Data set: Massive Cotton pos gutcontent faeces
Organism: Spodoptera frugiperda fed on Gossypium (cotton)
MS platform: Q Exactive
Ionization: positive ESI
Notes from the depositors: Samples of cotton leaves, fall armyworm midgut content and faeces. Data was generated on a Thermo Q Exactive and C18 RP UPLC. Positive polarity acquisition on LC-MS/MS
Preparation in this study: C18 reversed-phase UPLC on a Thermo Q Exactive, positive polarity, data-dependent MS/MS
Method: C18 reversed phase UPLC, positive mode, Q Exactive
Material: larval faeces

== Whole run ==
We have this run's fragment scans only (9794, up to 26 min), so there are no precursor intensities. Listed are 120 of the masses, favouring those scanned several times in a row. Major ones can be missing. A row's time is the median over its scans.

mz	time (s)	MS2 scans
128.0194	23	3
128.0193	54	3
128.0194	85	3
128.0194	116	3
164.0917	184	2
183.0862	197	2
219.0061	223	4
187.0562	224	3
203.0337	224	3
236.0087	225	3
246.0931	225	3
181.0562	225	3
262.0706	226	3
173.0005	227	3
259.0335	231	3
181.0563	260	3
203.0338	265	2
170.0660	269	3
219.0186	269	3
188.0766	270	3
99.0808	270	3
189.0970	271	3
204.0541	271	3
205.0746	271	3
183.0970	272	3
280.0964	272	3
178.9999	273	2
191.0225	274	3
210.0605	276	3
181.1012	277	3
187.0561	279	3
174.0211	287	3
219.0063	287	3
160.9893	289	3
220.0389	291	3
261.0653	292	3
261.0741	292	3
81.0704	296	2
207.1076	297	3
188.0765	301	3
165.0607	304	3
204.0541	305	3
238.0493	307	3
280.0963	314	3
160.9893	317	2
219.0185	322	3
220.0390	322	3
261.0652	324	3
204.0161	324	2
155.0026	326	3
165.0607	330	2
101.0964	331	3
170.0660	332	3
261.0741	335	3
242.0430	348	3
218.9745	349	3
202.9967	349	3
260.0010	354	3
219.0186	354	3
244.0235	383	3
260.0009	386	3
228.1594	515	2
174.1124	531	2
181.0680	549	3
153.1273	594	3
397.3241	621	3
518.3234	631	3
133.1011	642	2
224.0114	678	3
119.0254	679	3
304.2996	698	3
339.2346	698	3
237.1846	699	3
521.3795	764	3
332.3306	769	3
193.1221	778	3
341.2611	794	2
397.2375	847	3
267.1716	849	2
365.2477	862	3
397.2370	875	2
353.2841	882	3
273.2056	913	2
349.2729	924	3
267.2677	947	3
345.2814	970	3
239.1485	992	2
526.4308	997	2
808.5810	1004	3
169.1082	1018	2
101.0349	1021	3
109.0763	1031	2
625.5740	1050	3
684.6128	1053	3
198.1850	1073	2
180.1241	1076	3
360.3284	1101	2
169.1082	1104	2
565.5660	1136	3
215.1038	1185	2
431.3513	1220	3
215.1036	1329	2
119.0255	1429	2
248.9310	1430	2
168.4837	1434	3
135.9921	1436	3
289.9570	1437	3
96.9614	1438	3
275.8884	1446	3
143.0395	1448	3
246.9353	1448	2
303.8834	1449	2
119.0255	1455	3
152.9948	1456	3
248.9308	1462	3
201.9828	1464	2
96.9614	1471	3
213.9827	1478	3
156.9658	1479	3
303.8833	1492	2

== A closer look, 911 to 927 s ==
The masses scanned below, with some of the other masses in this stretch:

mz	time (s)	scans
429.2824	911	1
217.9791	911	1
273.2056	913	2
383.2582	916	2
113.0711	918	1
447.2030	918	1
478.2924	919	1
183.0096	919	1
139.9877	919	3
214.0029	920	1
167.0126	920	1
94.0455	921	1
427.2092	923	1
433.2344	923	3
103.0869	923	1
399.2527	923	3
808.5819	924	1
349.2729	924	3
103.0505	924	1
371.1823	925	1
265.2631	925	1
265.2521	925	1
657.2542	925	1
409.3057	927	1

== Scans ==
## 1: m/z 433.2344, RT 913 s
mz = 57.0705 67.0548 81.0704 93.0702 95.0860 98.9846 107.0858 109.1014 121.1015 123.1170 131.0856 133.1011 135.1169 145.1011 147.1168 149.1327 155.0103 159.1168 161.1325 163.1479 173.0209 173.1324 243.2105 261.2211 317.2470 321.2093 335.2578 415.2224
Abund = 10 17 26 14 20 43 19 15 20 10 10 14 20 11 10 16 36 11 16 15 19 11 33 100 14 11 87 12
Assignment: C21H38O7P+; most likely C21H37O7P as [M+H]+. No structure assigned. Class: Glycerophospholipids.
Assigned peaks:
  57.0705 C4H9+
  67.0548 C5H7+
  81.0704 C6H9+
  93.0702 C7H9+
  95.0860 C7H11+
  98.9846 H4O4P+
  107.0858 C8H11+
  109.1014 C8H13+
  121.1015 C9H13+
  123.1170 C9H15+
  131.0856 C10H11+
  133.1011 C10H13+
  135.1169 C10H15+
  145.1011 C11H13+
  147.1168 C11H15+
  149.1327 C11H17+
  155.0103 C3H8O5P+
  159.1168 C12H15+
  161.1325 C12H17+
  163.1479 C12H19+
  173.0209 C3H10O6P+
  173.1324 C13H17+
  243.2105 C18H27+
  261.2211 C18H29O+ (C3H9O6P lost)
  335.2578 C21H35O3+ (H3PO4 lost)

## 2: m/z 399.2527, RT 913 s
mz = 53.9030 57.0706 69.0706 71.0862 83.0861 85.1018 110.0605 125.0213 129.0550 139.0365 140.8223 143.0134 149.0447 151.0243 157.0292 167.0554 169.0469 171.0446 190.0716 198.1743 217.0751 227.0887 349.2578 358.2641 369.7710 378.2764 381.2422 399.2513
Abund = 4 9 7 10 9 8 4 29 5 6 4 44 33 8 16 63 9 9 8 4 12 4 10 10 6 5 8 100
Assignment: Fragments with one fitting formula: 129.0550 C6H9O3+, 110.0605 C6H8NO+, 85.1018 C6H13+, 83.0861 C6H11+, 71.0862 C5H11+, 69.0706 C5H9+, 57.0706 C4H9+.

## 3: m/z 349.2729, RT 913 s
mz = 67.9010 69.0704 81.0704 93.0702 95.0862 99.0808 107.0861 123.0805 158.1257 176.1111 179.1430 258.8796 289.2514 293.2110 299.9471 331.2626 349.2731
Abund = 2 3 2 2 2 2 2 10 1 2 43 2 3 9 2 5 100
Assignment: Ion formula C22H37O3+; adduct and structure open.
Assigned peaks:
  69.0704 C5H9+
  81.0704 C6H9+
  93.0702 C7H9+
  95.0862 C7H11+
  123.0805 C8H11O+
  179.1430 C12H19O+ (C10H18O2 lost)
  293.2110 C18H29O3+ (C4H8 lost)
  349.2731 precursor

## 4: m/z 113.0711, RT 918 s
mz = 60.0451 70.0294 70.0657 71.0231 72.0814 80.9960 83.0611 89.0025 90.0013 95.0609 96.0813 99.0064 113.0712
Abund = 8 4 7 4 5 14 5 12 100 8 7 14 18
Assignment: Ion formula C5H9N2O+; adduct and structure open. A better scan would help confirm this. Some main peaks are unassigned, so the spectrum may be mixed.

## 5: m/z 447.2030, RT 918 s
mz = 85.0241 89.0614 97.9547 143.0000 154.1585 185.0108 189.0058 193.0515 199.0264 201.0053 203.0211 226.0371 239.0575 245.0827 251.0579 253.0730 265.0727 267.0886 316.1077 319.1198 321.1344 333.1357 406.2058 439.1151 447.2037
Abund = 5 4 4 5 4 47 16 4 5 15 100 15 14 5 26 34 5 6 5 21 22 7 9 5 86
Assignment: Formula candidates: C25H27N4O4+, score 0.09.

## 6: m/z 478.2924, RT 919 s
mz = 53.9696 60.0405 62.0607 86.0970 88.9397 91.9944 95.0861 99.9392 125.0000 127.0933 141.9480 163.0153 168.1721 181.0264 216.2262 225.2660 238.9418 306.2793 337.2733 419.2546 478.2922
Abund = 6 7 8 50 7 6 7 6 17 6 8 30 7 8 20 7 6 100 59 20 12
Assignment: Fragments are those of a lysophosphatidylethanolamine. Mass fits LPE 18:2, C23H44NO7P, as [M+H]+. The chain is known only by its carbons and double bonds.
Assigned peaks:
  62.0607 C2H8NO+
  95.0861 C7H11+
  163.0153 C5H8O4P+
  181.0264 C5H10O5P+
  306.2793 C20H36NO+ (C3H9O6P lost)
  478.2922 precursor

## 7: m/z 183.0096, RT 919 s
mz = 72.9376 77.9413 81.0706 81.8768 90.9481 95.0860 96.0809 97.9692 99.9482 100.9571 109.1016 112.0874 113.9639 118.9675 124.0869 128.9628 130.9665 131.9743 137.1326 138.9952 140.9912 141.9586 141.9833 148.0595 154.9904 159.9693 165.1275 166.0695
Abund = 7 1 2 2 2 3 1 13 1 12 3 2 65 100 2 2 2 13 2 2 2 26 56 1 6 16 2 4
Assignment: Reads as inorganic or metal-containing ion.

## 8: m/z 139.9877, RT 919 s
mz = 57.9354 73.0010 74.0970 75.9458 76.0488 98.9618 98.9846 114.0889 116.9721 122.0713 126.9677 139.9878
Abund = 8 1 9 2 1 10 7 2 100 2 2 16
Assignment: Reads as nickel adduct ion (NiC4H6N2+).

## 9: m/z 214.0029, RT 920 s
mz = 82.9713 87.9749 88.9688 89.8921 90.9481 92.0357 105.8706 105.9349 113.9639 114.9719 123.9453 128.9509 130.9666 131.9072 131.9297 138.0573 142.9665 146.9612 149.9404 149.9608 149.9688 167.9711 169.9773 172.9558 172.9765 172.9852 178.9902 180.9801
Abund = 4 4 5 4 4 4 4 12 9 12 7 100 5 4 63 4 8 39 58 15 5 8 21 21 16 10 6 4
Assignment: Reads as inorganic or metal-containing ion.

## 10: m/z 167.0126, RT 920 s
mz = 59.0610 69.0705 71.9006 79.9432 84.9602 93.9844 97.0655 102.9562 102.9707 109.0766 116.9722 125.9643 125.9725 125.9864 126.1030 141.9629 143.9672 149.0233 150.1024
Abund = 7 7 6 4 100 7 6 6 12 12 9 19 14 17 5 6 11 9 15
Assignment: Reads as inorganic or metal-containing ion.

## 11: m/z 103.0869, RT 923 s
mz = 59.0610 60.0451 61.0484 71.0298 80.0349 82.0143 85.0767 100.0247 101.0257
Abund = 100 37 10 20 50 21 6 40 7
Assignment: C4H11N2O+; most likely C4H10N2O as [M+H]+. No structure assigned.
Assigned peaks:
  59.0610 C2H7N2+ (C2H4O lost)
  60.0451 C2H6NO+ (C2H5N lost)
  85.0767 C4H9N2+ (H2O lost)
Possible structures for C4H10N2O [M+H]+ (probability):
  3,5-dimethyl-1,2,4-oxadiazolidine, CC1NOC(C)N1 (0.18)
  2,5-dimethyl-1,3,4-oxadiazolidine, CC1NNC(C)O1 (0.07)
  none of these (0.75)

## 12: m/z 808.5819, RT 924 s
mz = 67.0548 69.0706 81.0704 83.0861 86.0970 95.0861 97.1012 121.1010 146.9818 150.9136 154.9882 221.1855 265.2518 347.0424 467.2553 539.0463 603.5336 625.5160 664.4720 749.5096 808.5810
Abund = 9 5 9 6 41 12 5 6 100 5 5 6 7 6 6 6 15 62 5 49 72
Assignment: C44H84NNaO8P+; most likely C44H84NO8P as [M+Na]+. No structure assigned. Class: Glycerophospholipids.
Assigned peaks:
  67.0548 C5H7+
  69.0706 C5H9+
  81.0704 C6H9+
  83.0861 C6H11+
  86.0970 C5H12N+
  95.0861 C7H11+
  97.1012 C7H13+
  121.1010 C9H13+
  146.9818 C2H5NaO4P+
  154.9882 C4H5NaO3P+
  265.2518 C16H34NaO+
  467.2553 C23H41NaO6P+
  603.5336 C37H72NaO4+
  664.4720 C36H68NNaO6P+ (C8H16O2 lost)
  749.5096 C41H75NaO8P+ (C3H9N lost)
  808.5810 precursor

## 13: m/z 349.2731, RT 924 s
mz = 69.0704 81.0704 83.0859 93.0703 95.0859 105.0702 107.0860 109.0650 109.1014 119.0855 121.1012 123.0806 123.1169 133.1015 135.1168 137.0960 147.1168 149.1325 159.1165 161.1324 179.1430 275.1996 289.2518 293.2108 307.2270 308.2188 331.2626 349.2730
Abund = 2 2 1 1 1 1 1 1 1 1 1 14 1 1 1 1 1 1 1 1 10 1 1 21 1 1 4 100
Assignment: Ion formula C22H37O3+; adduct and structure open.
Assigned peaks:
  69.0704 C5H9+
  81.0704 C6H9+
  83.0859 C6H11+
  93.0703 C7H9+
  95.0859 C7H11+
  107.0860 C8H11+
  109.0650 C7H9O+
  109.1014 C8H13+
  119.0855 C9H11+
  121.1012 C9H13+
  123.0806 C8H11O+
  123.1169 C9H15+
  133.1015 C10H13+
  135.1168 C10H15+
  137.0960 C9H13O+
  147.1168 C11H15+
  149.1325 C11H17+
  161.1324 C12H17+ (C10H20O3 lost)
  179.1430 C12H19O+ (C10H18O2 lost)
  293.2108 C18H29O3+ (C4H8 lost)
  307.2270 C19H31O3+ (C3H6 lost)
  349.2730 precursor

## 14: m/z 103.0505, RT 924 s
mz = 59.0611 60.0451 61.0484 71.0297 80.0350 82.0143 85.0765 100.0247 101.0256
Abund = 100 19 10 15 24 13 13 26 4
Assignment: C3H7N2O2+; most likely C3H6N2O2 as [M+H]+. No structure assigned.
Assigned peaks:
  59.0611 C2H7N2+ (CO2 lost)
  60.0451 C2H6NO+ (HNCO lost)
Possible structures for C3H6N2O2 [M+H]+ (probability):
  Cycloserine, NC1CONC1=O (0.34)
  3-Amino-2-oxazolidone, NN1CCOC1=O (0.05)
  none of these (0.61)

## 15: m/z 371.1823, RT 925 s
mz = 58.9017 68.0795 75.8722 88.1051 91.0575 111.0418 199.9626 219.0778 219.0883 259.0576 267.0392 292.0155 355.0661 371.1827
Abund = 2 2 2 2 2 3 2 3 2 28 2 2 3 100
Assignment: Best ion formula, uncertain: C20H28NaO5+.
Assigned peaks:
  111.0418 C4H8NaO2+
  259.0576 C12H12NaO5+ (C8H16 lost)
  371.1827 precursor

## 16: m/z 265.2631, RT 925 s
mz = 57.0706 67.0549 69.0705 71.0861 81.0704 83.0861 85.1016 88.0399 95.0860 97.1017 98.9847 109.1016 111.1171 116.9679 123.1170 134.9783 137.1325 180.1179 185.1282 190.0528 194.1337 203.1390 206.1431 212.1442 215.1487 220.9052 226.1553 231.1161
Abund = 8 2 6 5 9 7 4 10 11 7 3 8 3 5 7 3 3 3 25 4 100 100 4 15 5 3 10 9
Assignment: Fragments with one fitting formula: 123.1170 C9H15+, 109.1016 C8H13+, 97.1017 C7H13+, 95.0860 C7H11+, 83.0861 C6H11+, 81.0704 C6H9+, 71.0861 C5H11+, 69.0705 C5H9+, 57.0706 C4H9+.

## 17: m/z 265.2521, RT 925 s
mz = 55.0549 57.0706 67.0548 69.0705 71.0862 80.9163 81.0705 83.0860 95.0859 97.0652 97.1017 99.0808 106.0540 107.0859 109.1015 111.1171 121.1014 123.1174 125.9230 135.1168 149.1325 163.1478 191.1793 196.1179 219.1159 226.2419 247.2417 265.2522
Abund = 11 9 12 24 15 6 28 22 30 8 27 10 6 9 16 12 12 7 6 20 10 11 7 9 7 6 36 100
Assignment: Ion formula C18H33O+; adduct and structure open. Class: Fatty Acyls.
Assigned peaks:
  55.0549 C4H7+
  57.0706 C4H9+
  67.0548 C5H7+ (C13H26O lost)
  69.0705 C5H9+ (C13H24O lost)
  71.0862 C5H11+ (C13H22O lost)
  81.0705 C6H9+ (C12H24O lost)
  83.0860 C6H11+ (C12H22O lost)
  95.0859 C7H11+ (C11H22O lost)
  97.0652 C6H9O+ (C12H24 lost)
  97.1017 C7H13+ (C11H20O lost)
  99.0808 C6H11O+ (C12H22 lost)
  107.0859 C8H11+ (C10H22O lost)
  109.1015 C8H13+ (C10H20O lost)
  111.1171 C8H15+ (C10H18O lost)
  121.1014 C9H13+ (C9H20O lost)
  123.1174 C9H15+ (C9H18O lost)
  135.1168 C10H15+ (C8H18O lost)
  149.1325 C11H17+ (C7H16O lost)
  163.1478 C12H19+ (C6H14O lost)
  191.1793 C14H23+ (C4H10O lost)
  265.2522 precursor

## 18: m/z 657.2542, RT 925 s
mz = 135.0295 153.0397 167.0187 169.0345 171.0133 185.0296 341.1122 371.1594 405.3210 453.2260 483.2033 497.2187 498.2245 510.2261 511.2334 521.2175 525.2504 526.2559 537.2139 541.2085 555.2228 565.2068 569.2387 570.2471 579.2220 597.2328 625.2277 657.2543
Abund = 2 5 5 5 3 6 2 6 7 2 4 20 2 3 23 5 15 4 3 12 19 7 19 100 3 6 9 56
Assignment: Formula candidates: C34H41O13+, score 0.78. Top candidate: [M+H]+ of C34H40O13. Assuming C34H41O13+: fragments: 625.2277 C33H37O12+, 597.2328 C32H37O11+, 569.2387 C31H37O10+, 565.2068 C31H33O10+, 555.2228 C30H35O10+, 541.2085 C29H33O10+, 525.2504 C30H37O8+, 521.2175 C30H33O8+, 511.2334 C29H35O8+, 497.2187 C28H33O8+, 483.2033 C27H31O8+, 185.0296 C4H9O8+, 169.0345 C4H9O7+, 167.0187 C4H7O7+, 153.0397 C4H9O6+.

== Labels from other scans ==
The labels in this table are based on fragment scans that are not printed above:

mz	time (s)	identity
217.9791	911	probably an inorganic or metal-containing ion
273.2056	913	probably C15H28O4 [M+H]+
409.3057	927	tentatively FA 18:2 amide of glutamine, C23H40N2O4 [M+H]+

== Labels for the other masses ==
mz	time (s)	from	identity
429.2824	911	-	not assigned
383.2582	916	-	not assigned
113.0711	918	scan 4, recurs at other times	probably C5H9N2O+ (the spectrum may be mixed) (perhaps background, or a peak's tail)
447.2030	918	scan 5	not assigned
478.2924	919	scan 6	LPE 18:2, C23H44NO7P [M+H]+
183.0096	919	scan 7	probably an inorganic or metal-containing ion
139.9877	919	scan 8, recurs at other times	probably a nickel adduct ion (perhaps background, or a peak's tail)
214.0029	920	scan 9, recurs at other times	probably an inorganic or metal-containing ion (perhaps background, or a peak's tail)
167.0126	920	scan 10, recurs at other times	probably an inorganic or metal-containing ion (perhaps background, or a peak's tail)
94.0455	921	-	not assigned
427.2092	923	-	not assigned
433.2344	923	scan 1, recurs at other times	probably C21H37O7P [M+H]+ (perhaps background, or a peak's tail)
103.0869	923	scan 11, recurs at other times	probably C4H10N2O [M+H]+ (perhaps background, or a peak's tail)
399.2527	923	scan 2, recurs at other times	not assigned (perhaps background, or a peak's tail)
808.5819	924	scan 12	probably C44H84NO8P [M+Na]+
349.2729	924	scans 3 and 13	C22H37O3+
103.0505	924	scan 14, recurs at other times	probably C3H6N2O2 [M+H]+ (perhaps background, or a peak's tail)
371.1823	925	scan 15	tentatively C20H28NaO5+
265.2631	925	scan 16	not assigned
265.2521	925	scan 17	C18H33O+
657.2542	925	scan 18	not assigned